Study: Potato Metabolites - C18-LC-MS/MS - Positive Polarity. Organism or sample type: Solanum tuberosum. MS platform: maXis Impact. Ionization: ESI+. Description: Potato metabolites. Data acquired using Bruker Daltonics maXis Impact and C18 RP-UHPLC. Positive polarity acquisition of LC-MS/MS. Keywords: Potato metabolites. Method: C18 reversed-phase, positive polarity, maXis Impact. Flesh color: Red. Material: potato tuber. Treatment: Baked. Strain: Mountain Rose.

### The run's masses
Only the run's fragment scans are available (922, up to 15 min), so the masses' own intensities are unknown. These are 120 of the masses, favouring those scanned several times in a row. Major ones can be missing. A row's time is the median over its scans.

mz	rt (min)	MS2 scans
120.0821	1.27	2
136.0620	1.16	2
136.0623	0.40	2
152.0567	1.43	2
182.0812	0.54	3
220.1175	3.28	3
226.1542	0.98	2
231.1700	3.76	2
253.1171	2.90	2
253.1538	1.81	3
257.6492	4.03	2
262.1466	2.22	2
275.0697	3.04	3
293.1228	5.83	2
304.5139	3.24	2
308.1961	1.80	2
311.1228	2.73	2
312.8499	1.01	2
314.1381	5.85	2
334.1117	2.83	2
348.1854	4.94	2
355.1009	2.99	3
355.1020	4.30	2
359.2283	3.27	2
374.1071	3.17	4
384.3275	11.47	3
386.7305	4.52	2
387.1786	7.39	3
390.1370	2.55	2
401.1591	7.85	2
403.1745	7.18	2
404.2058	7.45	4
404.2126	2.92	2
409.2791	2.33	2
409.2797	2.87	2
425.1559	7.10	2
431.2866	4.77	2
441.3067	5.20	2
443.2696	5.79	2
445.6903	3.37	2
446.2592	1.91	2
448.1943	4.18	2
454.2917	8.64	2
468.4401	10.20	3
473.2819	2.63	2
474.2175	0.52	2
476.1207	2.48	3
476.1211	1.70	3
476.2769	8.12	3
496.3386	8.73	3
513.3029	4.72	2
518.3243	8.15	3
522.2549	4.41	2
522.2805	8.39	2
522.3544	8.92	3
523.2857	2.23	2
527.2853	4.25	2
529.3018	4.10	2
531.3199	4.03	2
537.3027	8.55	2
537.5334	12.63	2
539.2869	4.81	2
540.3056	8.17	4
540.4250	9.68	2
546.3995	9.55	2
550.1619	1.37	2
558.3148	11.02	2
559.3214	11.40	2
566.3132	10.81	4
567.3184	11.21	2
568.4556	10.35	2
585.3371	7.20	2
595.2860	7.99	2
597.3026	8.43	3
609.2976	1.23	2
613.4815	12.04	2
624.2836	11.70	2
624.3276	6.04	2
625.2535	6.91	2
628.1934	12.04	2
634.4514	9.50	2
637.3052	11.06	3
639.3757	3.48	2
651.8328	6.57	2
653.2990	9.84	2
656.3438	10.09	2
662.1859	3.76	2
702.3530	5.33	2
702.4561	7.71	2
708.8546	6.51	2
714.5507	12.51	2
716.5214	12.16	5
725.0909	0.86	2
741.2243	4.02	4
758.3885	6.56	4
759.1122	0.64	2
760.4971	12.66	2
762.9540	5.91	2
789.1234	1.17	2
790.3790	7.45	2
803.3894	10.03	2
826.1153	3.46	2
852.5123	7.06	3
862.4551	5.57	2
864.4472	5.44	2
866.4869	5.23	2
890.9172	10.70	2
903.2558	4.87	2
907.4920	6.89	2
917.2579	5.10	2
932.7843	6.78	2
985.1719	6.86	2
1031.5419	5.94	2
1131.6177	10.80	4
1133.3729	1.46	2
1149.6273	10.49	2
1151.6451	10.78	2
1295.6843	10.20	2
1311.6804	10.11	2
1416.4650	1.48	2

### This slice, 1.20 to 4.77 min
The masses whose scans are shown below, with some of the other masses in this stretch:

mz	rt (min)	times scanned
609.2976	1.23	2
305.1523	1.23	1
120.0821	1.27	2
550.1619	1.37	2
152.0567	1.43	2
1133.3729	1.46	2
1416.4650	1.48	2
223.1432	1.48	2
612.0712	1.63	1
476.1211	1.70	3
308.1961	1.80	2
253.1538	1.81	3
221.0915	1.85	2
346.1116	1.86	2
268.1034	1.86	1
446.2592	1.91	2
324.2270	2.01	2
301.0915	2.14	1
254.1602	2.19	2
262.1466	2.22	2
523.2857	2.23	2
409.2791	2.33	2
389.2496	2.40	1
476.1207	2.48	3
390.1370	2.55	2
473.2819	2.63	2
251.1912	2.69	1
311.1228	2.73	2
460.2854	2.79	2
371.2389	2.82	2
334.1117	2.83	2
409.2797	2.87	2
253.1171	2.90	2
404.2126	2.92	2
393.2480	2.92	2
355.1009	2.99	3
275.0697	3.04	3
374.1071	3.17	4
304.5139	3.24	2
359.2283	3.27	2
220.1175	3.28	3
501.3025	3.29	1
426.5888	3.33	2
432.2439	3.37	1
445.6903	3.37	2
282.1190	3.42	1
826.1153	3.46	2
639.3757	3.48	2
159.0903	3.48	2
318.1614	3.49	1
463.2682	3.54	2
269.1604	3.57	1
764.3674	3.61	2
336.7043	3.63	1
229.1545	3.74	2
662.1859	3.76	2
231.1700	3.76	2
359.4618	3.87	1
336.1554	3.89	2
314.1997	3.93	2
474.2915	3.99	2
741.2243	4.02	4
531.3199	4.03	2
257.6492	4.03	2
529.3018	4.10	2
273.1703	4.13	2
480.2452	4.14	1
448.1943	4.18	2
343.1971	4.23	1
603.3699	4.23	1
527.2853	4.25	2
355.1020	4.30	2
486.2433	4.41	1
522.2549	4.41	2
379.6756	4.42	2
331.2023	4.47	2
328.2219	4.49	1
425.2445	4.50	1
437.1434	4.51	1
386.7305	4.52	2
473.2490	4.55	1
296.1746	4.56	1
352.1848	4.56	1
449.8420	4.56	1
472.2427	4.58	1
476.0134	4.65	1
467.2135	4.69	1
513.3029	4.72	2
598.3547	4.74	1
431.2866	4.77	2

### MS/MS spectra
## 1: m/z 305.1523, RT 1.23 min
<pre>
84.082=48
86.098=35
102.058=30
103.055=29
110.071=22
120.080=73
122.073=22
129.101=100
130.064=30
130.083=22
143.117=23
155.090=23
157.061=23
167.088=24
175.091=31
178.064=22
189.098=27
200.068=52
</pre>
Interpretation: Fragments with one fitting formula: 103.055 C8H7+.

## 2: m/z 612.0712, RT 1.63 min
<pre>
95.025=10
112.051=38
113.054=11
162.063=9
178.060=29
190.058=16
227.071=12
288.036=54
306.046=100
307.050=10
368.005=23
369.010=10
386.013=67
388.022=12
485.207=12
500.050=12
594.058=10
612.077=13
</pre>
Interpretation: Ion formula probably C18H24N5O15P2+. Likely class: Pyrimidine nucleotides.
Peak assignments:
612.077 = C18H24N5O15P2+ (precursor)
178.060 = C8H8N3O2+
112.051 = C4H6N3O+

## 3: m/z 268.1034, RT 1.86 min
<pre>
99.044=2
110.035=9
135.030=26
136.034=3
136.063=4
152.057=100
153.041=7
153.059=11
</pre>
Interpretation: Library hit: 2'-Deoxyguanosine; C10H13N5O4; [M+H]+; Nc1nc(=O)c2ncn(C3CC(O)C(CO)O3)c2[nH]1. Class: Purine nucleosides.
Peak assignments:
152.057 = C5H6N5O+ protonated guanine
135.030 = C5H3N4O+
110.035 = C4H4N3O+

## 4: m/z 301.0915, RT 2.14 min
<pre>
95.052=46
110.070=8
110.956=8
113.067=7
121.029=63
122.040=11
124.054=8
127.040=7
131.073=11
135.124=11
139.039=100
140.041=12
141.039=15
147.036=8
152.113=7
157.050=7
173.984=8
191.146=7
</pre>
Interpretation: Composition C13H17O8+; not identified further.
Peak assignments:
157.050 = C7H9O4+
141.039 = C3H9O6+
139.039 = C7H7O3+
121.029 = C7H5O2+

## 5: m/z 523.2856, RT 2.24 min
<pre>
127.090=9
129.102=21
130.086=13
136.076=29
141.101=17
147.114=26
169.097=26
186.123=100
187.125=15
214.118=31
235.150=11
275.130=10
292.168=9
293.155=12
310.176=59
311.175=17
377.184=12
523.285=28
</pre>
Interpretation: Ion C24H39N6O7+, likely [M+H]+ of C24H38N6O7; structure open. Likely class: Polypeptides.
Chance of each structure for C24H38N6O7 [M+H]+:
CC(C)C(NC(=O)C(N)CC(N)=O)C(=O)NC(Cc1ccc(O)cc1)C(=O)NC(CCCCN)C(=O)O (in silico): 0.19
none of these: 0.81
Peak assignments:
523.285 = C24H39N6O7+ (precursor)
311.175 = C19H23N2O2+
310.176 = C15H24N3O4+
293.155 = C9H21N6O5+
186.123 = C8H16N3O2+
169.097 = C8H13N2O2+
136.076 = C8H10NO+
130.086 = C6H12NO2+

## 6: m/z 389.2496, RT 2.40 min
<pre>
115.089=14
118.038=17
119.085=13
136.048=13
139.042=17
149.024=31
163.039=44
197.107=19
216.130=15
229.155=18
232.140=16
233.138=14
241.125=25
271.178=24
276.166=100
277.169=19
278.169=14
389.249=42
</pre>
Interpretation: Unknown.

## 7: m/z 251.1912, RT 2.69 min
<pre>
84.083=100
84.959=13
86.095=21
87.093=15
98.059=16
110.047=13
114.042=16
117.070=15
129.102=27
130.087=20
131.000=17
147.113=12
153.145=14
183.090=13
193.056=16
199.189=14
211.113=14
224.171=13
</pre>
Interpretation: Fragments with one fitting formula: 87.093 C4H11N2+.

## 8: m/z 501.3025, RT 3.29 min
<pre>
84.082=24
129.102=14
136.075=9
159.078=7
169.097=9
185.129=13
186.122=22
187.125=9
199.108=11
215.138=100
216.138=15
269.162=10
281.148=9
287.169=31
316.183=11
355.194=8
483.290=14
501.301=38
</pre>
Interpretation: Ion C22H41N6O7+, likely [M+H]+ of C22H40N6O7; structure open.
Peak assignments:
501.301 = C22H41N6O7+ (precursor)
483.290 = C22H39N6O6+ loss of H2O
355.194 = C11H27N6O7+
316.183 = C9H26N5O7+
287.169 = C7H23N6O6+
216.138 = C14H18NO+
199.108 = C9H15N2O3+
185.129 = C9H17N2O2+
169.097 = C8H13N2O2+

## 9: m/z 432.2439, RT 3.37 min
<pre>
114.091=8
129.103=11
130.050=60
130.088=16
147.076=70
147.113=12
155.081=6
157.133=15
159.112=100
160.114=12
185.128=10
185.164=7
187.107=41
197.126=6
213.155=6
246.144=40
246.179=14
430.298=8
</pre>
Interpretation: Ion C18H34N5O7+, likely [M+H]+ of C18H33N5O7; structure open. This scan alone may not settle the call.
Chance of each structure for C18H33N5O7 [M+H]+:
CC(C)CC(NC(=O)C(C)NC(=O)C(N)CCC(N)=O)C(=O)NC(C(=O)O)C(C)O (in silico): 0.09
CCC(C)C(NC(=O)C(C)NC(=O)C(N)CCC(N)=O)C(=O)NC(C(=O)O)C(C)O (in silico): 0.03
none of these: 0.88
Peak assignments:
246.144 = C10H20N3O4+
197.126 = C5H17N4O4+
187.107 = C8H15N2O3+
185.164 = C10H21N2O+
185.128 = C9H17N2O2+
155.081 = C7H11N2O2+
147.113 = C6H15N2O2+
147.076 = C5H11N2O3+
130.050 = C5H8NO3+
114.091 = C6H12NO+

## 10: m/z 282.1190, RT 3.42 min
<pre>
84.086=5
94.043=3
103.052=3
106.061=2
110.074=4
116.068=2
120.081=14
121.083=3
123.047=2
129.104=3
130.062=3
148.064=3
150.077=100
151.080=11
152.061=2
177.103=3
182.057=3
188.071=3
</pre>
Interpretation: Composition C11H16N5O4+; not identified further. Likely class: Purine nucleosides.
Peak assignments:
150.077 = C6H8N5+

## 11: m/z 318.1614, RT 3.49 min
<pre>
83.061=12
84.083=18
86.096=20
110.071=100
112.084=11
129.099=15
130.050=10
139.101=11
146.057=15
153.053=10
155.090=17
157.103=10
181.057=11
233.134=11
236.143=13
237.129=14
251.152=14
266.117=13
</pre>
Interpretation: Fragments with one fitting formula: 86.096 C5H12N+, 83.061 C4H7N2+.

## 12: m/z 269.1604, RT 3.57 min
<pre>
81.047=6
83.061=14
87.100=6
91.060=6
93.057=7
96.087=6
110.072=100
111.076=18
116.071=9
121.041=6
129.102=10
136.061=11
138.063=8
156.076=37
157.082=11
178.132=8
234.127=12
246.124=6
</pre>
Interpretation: Ion C12H21N4O3+, likely [M+H]+ of C12H20N4O3; structure open. Likely class: Carboxylic acids and derivatives.
Peak assignments:
156.076 = C6H10N3O2+
121.041 = C6H5N2O+
116.071 = C5H10NO2+
110.072 = C5H8N3+
83.061 = C4H7N2+

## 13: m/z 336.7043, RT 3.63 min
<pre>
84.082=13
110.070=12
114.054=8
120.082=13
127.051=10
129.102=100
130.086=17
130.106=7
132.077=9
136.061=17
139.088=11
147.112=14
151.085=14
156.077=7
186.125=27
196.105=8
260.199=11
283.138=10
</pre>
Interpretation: Unknown.

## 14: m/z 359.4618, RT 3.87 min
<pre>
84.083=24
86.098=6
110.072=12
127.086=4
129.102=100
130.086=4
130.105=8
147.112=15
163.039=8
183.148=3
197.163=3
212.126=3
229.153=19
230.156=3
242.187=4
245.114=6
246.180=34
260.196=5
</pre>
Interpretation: Fragments with one fitting formula: 147.112 C6H15N2O2+, 86.098 C5H12N+.

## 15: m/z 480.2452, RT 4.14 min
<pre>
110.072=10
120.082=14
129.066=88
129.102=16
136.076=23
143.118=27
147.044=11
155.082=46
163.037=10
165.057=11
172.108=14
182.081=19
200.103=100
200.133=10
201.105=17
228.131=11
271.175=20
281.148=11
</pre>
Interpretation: Ion C22H34N5O7+, likely [M+H]+ of C22H33N5O7; structure open. Likely class: Polypeptides.
Chance of each structure for C22H33N5O7 [M+H]+:
CC(N)C(=O)NCC(=O)NC(C)C(=O)NC(C(=O)NC(Cc1ccc(O)cc1)C(=O)O)C(C)C (in silico): 0.13
CC(NC(=O)C(N)CCC(N)=O)C(=O)NC(C(=O)NC(Cc1ccc(O)cc1)C(=O)O)C(C)C (in silico): 0.04
none of these: 0.83
Peak assignments:
271.175 = C12H23N4O3+
228.131 = C5H18N5O5+
200.103 = C8H14N3O3+
182.081 = C9H12NO3+
172.108 = C7H14N3O2+
165.057 = C12H7N+•
155.082 = C7H11N2O2+
147.044 = C9H7O2+
143.118 = C7H15N2O+
136.076 = C8H10NO+
129.066 = C5H9N2O2+
110.072 = C5H8N3+

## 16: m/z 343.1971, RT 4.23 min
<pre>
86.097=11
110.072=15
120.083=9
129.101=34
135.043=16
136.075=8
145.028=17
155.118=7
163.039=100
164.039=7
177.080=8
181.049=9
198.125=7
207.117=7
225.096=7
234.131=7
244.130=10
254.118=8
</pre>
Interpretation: Ion formula probably C15H27N4O5+. The call may need more than this one scan.
Peak assignments:
244.130 = C10H18N3O4+ loss of C5H9NO
198.125 = C9H16N3O2+
181.049 = C9H9O4+
163.039 = C9H7O3+
155.118 = C8H15N2O+
145.028 = C9H5O2+
136.075 = C8H10NO+
135.043 = C6H5N3O+•
110.072 = C5H8N3+
86.097 = C5H12N+

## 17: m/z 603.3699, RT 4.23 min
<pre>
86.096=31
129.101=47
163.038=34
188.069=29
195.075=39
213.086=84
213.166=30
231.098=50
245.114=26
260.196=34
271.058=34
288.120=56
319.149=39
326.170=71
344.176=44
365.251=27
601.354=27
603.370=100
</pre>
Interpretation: Ion formula probably C27H51N6O9+.
Peak assignments:
603.370 = C27H51N6O9+ (precursor)
344.176 = C10H26N5O8+
288.120 = C11H18N3O6+
213.086 = C9H13N2O4+
86.096 = C5H12N+

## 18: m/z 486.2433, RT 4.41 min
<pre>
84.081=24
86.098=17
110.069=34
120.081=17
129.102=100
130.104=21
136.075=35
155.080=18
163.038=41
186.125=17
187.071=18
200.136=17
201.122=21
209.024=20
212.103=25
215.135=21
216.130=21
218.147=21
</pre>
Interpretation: Fragments with one fitting formula: 84.081 C5H10N+.

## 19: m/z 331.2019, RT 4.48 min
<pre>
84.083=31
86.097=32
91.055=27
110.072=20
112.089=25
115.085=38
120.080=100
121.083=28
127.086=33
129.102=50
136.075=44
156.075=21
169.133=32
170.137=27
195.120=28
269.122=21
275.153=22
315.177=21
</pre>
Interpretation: Fragments with one fitting formula: 91.055 C7H7+, 86.097 C5H12N+.

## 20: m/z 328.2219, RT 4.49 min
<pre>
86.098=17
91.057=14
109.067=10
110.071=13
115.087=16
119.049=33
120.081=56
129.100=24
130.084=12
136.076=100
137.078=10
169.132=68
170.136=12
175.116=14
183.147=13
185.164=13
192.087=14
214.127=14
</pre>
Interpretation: Ion C16H30N3O4+, likely [M+H]+ of C16H29N3O4; structure open.
Peak assignments:
185.164 = C10H21N2O+
169.132 = C9H17N2O+
136.076 = C8H10NO+
119.049 = C8H7O+
115.087 = C5H11N2O+
110.071 = C5H8N3+

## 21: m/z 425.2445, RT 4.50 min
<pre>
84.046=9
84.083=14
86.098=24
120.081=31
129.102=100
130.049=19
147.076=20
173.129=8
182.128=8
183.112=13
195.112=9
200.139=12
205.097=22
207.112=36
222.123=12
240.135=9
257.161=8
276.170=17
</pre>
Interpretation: Fragments with one fitting formula: 147.076 C5H11N2O3+, 84.046 C4H6NO+.

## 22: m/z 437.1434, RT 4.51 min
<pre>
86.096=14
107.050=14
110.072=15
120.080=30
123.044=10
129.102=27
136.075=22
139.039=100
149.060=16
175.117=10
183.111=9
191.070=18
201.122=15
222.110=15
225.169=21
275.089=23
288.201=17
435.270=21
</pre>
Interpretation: Precursor loses C6H10O5 to 275.089. Fragments with one fitting formula: 107.050 C7H7O+, 86.096 C5H12N+.

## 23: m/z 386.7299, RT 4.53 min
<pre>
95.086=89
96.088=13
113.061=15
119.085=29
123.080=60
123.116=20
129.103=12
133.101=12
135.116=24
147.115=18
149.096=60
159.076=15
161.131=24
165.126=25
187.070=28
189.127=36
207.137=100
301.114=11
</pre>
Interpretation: Fragments with one fitting formula: 159.076 C6H11N2O3+, 133.101 C10H13+, 119.085 C9H11+, 113.061 C6H9O2+, 95.086 C7H11+.

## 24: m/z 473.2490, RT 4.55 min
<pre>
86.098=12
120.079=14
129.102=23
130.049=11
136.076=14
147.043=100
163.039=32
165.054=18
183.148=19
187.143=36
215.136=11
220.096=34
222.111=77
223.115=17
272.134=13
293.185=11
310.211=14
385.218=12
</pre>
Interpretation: Ion formula probably C25H34N3O6+. What was isolated is the M+1 isotope of that ion.

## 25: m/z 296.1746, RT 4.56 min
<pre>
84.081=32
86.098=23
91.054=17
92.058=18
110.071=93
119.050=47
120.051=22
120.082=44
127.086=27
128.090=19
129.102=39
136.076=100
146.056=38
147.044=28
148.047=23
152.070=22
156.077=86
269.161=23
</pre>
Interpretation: Fragments with one fitting formula: 91.054 C7H7+, 84.081 C5H10N+.

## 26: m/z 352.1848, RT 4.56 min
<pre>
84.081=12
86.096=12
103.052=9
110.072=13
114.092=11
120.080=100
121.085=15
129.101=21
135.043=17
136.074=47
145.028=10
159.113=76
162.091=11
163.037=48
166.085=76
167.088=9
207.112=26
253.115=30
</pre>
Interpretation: Ion C17H26N3O5+, likely [M+H]+ of C17H25N3O5; structure open.
Peak assignments:
207.112 = C11H15N2O2+
166.085 = C9H12NO2+
163.037 = C7H5N3O2+•
162.091 = C10H12NO+
159.113 = C7H15N2O2+
145.028 = C9H5O2+
114.092 = C6H12NO+
110.072 = C5H8N3+
86.096 = C5H12N+
84.081 = C5H10N+

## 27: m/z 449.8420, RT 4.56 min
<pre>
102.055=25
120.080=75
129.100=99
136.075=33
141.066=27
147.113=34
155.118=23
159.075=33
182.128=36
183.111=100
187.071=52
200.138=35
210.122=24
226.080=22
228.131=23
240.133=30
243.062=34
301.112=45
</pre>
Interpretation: Fragments with one fitting formula: 147.113 C6H15N2O2+, 102.055 C4H8NO2+.

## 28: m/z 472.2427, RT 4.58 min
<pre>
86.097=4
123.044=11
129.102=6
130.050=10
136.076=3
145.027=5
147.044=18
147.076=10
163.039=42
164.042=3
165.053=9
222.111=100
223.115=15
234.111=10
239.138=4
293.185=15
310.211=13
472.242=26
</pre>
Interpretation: Tentatively O=C(C=Cc1ccc(O)c(O)c1)NCCCCNCCCNC(=O)CCc1ccc(O)c(O)c1 (C25H33N3O6, [M+H]+).
Chance of each structure for C25H33N3O6 [M+H]+:
O=C(C=Cc1ccc(O)c(O)c1)NCCCCNCCCNC(=O)CCc1ccc(O)c(O)c1: 0.57
none of these: 0.43
Peak assignments:
472.242 = C25H34N3O6+ (precursor)
310.211 = C16H28N3O3+
293.185 = C16H25N2O3+
234.111 = C13H16NO3+
222.111 = C12H16NO3+
163.039 = C9H7O3+
147.076 = C5H11N2O3+
147.044 = C9H7O2+
130.050 = C5H8NO3+
123.044 = C7H7O2+

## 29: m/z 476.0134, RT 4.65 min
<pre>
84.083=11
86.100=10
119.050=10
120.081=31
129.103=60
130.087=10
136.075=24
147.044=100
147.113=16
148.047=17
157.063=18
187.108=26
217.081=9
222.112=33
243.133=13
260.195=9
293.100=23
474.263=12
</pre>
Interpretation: Composition C10H17N5O11P3+; not identified further.
Peak assignments:
243.133 = C9H17N5O3+•
217.081 = C8H13N2O5+
187.108 = C8H15N2O3+
157.063 = C4H14O4P+
147.113 = C6H15N2O2+
130.087 = C6H12NO2+

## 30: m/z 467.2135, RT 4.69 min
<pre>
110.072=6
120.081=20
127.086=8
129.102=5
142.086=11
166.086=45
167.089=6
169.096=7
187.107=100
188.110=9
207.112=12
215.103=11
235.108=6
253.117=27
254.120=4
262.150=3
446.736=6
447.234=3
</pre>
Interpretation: Ion C21H31N4O8+, likely [M+H]+ of C21H30N4O8; structure open. Likely class: Polypeptides.
Chance of each structure for C21H30N4O8 [M+H]+:
CC(C)C(NC(=O)C(N)CC(=O)O)C(=O)NC(CO)C(=O)NC(Cc1ccccc1)C(=O)O (in silico): 0.17
O=CNC(CCCCNCC(=O)O)C(=O)NC(CO)C(=O)NC(Cc1ccccc1)C(=O)O (in silico): 0.03
none of these: 0.80
Peak assignments:
253.117 = C12H17N2O4+
235.108 = C12H15N2O3+
215.103 = C9H15N2O4+
207.112 = C11H15N2O2+
187.107 = C8H15N2O3+
166.086 = C9H12NO2+
142.086 = C7H12NO2+
127.086 = C6H11N2O+
110.072 = C5H8N3+

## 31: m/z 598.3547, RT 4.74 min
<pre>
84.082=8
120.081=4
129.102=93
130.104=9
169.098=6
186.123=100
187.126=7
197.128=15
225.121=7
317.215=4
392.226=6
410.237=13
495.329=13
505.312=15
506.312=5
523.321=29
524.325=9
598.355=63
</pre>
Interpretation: Ion C27H48N7O8+, likely [M+H]+ of C27H47N7O8; structure open. Likely class: Polypeptides.
Peak assignments:
598.355 = C27H48N7O8+ (precursor)
523.321 = C25H43N6O6+ loss of C2H5NO2
506.312 = C24H40N7O5+ loss of C3H8O3
505.312 = C25H41N6O5+ loss of C2H7NO3
495.329 = C24H43N6O5+
197.128 = C10H17N2O2+
186.123 = C8H16N3O2+
169.098 = C8H13N2O2+
84.082 = C5H10N+

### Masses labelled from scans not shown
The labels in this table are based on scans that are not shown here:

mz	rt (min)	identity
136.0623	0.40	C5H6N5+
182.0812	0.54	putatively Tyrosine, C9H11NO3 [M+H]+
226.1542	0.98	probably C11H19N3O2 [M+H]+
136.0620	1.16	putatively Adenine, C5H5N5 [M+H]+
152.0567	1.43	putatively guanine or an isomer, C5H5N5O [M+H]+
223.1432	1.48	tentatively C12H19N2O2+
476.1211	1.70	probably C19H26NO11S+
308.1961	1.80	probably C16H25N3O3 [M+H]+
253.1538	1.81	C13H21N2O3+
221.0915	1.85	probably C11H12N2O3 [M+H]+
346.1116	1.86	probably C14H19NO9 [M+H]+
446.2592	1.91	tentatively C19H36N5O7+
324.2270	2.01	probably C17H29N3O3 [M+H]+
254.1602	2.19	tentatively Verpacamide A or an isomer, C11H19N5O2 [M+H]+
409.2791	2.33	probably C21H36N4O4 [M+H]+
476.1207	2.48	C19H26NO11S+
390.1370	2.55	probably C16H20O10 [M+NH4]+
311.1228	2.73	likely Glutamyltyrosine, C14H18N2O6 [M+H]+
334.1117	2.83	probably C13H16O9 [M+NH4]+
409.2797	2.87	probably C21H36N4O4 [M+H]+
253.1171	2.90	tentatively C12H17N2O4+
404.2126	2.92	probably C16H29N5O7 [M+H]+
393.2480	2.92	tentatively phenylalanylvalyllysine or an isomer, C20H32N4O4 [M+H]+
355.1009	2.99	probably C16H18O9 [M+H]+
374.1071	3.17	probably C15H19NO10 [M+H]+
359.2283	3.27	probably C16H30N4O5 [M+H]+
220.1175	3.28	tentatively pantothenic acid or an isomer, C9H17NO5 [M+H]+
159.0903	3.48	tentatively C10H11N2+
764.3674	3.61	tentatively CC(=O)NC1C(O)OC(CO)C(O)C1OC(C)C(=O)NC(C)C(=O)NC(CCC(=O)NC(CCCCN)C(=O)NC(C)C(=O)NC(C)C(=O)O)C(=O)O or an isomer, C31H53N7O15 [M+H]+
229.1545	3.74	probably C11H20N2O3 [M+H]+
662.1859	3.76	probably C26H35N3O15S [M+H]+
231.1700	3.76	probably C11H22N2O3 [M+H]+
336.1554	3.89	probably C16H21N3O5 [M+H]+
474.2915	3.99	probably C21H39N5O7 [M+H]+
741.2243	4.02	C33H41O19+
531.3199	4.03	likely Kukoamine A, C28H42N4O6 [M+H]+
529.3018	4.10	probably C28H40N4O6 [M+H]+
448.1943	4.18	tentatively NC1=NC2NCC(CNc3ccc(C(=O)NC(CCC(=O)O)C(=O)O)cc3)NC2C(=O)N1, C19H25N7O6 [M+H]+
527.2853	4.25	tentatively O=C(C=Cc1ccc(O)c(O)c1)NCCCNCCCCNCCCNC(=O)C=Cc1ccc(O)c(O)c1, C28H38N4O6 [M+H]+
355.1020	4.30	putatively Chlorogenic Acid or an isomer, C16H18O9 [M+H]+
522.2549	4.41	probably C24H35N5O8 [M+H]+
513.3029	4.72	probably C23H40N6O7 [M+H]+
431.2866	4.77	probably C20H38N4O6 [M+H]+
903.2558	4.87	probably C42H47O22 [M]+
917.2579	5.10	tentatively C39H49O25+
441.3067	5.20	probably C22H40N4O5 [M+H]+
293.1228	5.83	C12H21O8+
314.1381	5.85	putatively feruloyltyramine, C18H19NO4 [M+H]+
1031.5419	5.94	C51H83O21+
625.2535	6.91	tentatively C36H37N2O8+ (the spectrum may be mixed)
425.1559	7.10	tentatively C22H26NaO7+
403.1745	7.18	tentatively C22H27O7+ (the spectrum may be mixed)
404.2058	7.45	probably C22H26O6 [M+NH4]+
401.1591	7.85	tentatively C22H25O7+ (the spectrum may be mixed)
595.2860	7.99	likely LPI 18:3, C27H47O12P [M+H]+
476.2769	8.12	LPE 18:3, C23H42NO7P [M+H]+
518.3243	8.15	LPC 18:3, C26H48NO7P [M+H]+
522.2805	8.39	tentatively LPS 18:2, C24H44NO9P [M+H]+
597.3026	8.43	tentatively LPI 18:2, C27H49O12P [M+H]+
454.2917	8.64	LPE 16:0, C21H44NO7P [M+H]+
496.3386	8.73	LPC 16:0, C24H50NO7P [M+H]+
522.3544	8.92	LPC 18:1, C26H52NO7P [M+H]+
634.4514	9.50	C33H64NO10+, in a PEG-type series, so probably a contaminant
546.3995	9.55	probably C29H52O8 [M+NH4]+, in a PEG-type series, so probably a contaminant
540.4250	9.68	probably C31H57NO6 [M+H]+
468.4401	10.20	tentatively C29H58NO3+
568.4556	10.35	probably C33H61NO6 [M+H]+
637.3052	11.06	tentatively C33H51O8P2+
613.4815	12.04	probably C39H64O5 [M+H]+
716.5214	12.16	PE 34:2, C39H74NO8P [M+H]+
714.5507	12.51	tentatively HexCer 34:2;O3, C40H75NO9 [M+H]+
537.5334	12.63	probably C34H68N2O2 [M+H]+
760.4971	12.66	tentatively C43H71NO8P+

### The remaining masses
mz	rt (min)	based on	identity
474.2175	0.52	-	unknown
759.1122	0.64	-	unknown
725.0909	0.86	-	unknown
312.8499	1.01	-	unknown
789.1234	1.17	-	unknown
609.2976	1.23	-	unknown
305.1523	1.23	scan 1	unknown
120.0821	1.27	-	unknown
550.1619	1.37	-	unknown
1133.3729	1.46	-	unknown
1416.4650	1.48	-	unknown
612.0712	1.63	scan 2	tentatively C18H24N5O15P2+
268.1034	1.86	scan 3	putatively 2'-Deoxyguanosine, C10H13N5O4 [M+H]+
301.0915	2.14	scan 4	C13H17O8+
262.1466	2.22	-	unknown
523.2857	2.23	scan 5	probably C24H38N6O7 [M+H]+
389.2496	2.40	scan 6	unknown
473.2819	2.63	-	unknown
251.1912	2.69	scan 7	unknown
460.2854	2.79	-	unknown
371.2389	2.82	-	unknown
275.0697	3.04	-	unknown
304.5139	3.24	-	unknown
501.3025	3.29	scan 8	probably C22H40N6O7 [M+H]+
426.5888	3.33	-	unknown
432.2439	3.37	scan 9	probably C18H33N5O7 [M+H]+
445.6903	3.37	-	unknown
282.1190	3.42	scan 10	C11H16N5O4+
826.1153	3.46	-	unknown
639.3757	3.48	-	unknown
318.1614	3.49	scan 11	unknown
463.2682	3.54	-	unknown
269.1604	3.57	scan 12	probably C12H20N4O3 [M+H]+
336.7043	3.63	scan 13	unknown
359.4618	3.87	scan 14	unknown
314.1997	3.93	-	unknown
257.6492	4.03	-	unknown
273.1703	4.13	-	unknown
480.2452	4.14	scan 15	probably C22H33N5O7 [M+H]+
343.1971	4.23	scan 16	tentatively C15H27N4O5+
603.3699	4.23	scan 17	tentatively C27H51N6O9+
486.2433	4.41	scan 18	unknown
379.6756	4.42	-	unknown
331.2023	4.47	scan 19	unknown
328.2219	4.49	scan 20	probably C16H29N3O4 [M+H]+
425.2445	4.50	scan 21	unknown
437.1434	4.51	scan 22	unknown
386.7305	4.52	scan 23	unknown
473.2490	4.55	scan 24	perhaps an isotope peak of C25H34N3O6+
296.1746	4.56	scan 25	unknown
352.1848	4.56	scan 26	probably C17H25N3O5 [M+H]+
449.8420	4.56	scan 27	unknown
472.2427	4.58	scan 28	tentatively O=C(C=Cc1ccc(O)c(O)c1)NCCCCNCCCNC(=O)CCc1ccc(O)c(O)c1, C25H33N3O6 [M+H]+
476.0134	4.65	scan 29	C10H17N5O11P3+
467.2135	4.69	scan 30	probably C21H30N4O8 [M+H]+
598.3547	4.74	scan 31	probably C27H47N7O8 [M+H]+
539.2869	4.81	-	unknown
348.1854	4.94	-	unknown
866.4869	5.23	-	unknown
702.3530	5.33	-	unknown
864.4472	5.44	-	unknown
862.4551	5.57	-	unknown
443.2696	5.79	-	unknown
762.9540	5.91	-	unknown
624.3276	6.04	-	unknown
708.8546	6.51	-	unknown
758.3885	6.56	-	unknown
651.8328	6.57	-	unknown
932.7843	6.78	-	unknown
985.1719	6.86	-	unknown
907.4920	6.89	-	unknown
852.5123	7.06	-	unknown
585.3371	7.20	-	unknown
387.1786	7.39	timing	probably [M+H]+ of the molecule that gives 404.2058 (C22H26O6)
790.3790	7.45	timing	probably [2M+NH4]+ of the molecule that gives 404.2058 (C22H26O6)
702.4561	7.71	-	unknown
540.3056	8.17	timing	probably [M+Na]+ of the molecule that gives 518.3243 (LPC 18:3)
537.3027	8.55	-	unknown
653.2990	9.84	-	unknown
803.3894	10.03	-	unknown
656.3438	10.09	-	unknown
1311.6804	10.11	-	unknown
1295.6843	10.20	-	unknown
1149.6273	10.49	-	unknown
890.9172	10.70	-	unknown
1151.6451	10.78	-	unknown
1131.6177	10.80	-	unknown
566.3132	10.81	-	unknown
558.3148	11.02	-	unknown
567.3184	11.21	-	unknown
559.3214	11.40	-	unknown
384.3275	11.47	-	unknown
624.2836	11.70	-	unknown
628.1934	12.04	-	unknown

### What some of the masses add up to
- At 7.45 min, 3 masses probably come from one molecule, C22H26O6: 404.2058 [M+NH4]+, 387.1786 [M+H]+ and 790.3790 [2M+NH4]+.
- At 8.15 min, 2 masses probably come from one molecule, LPC 18:3 (C26H48NO7P): 518.3243 [M+H]+ and 540.3056 [M+Na]+.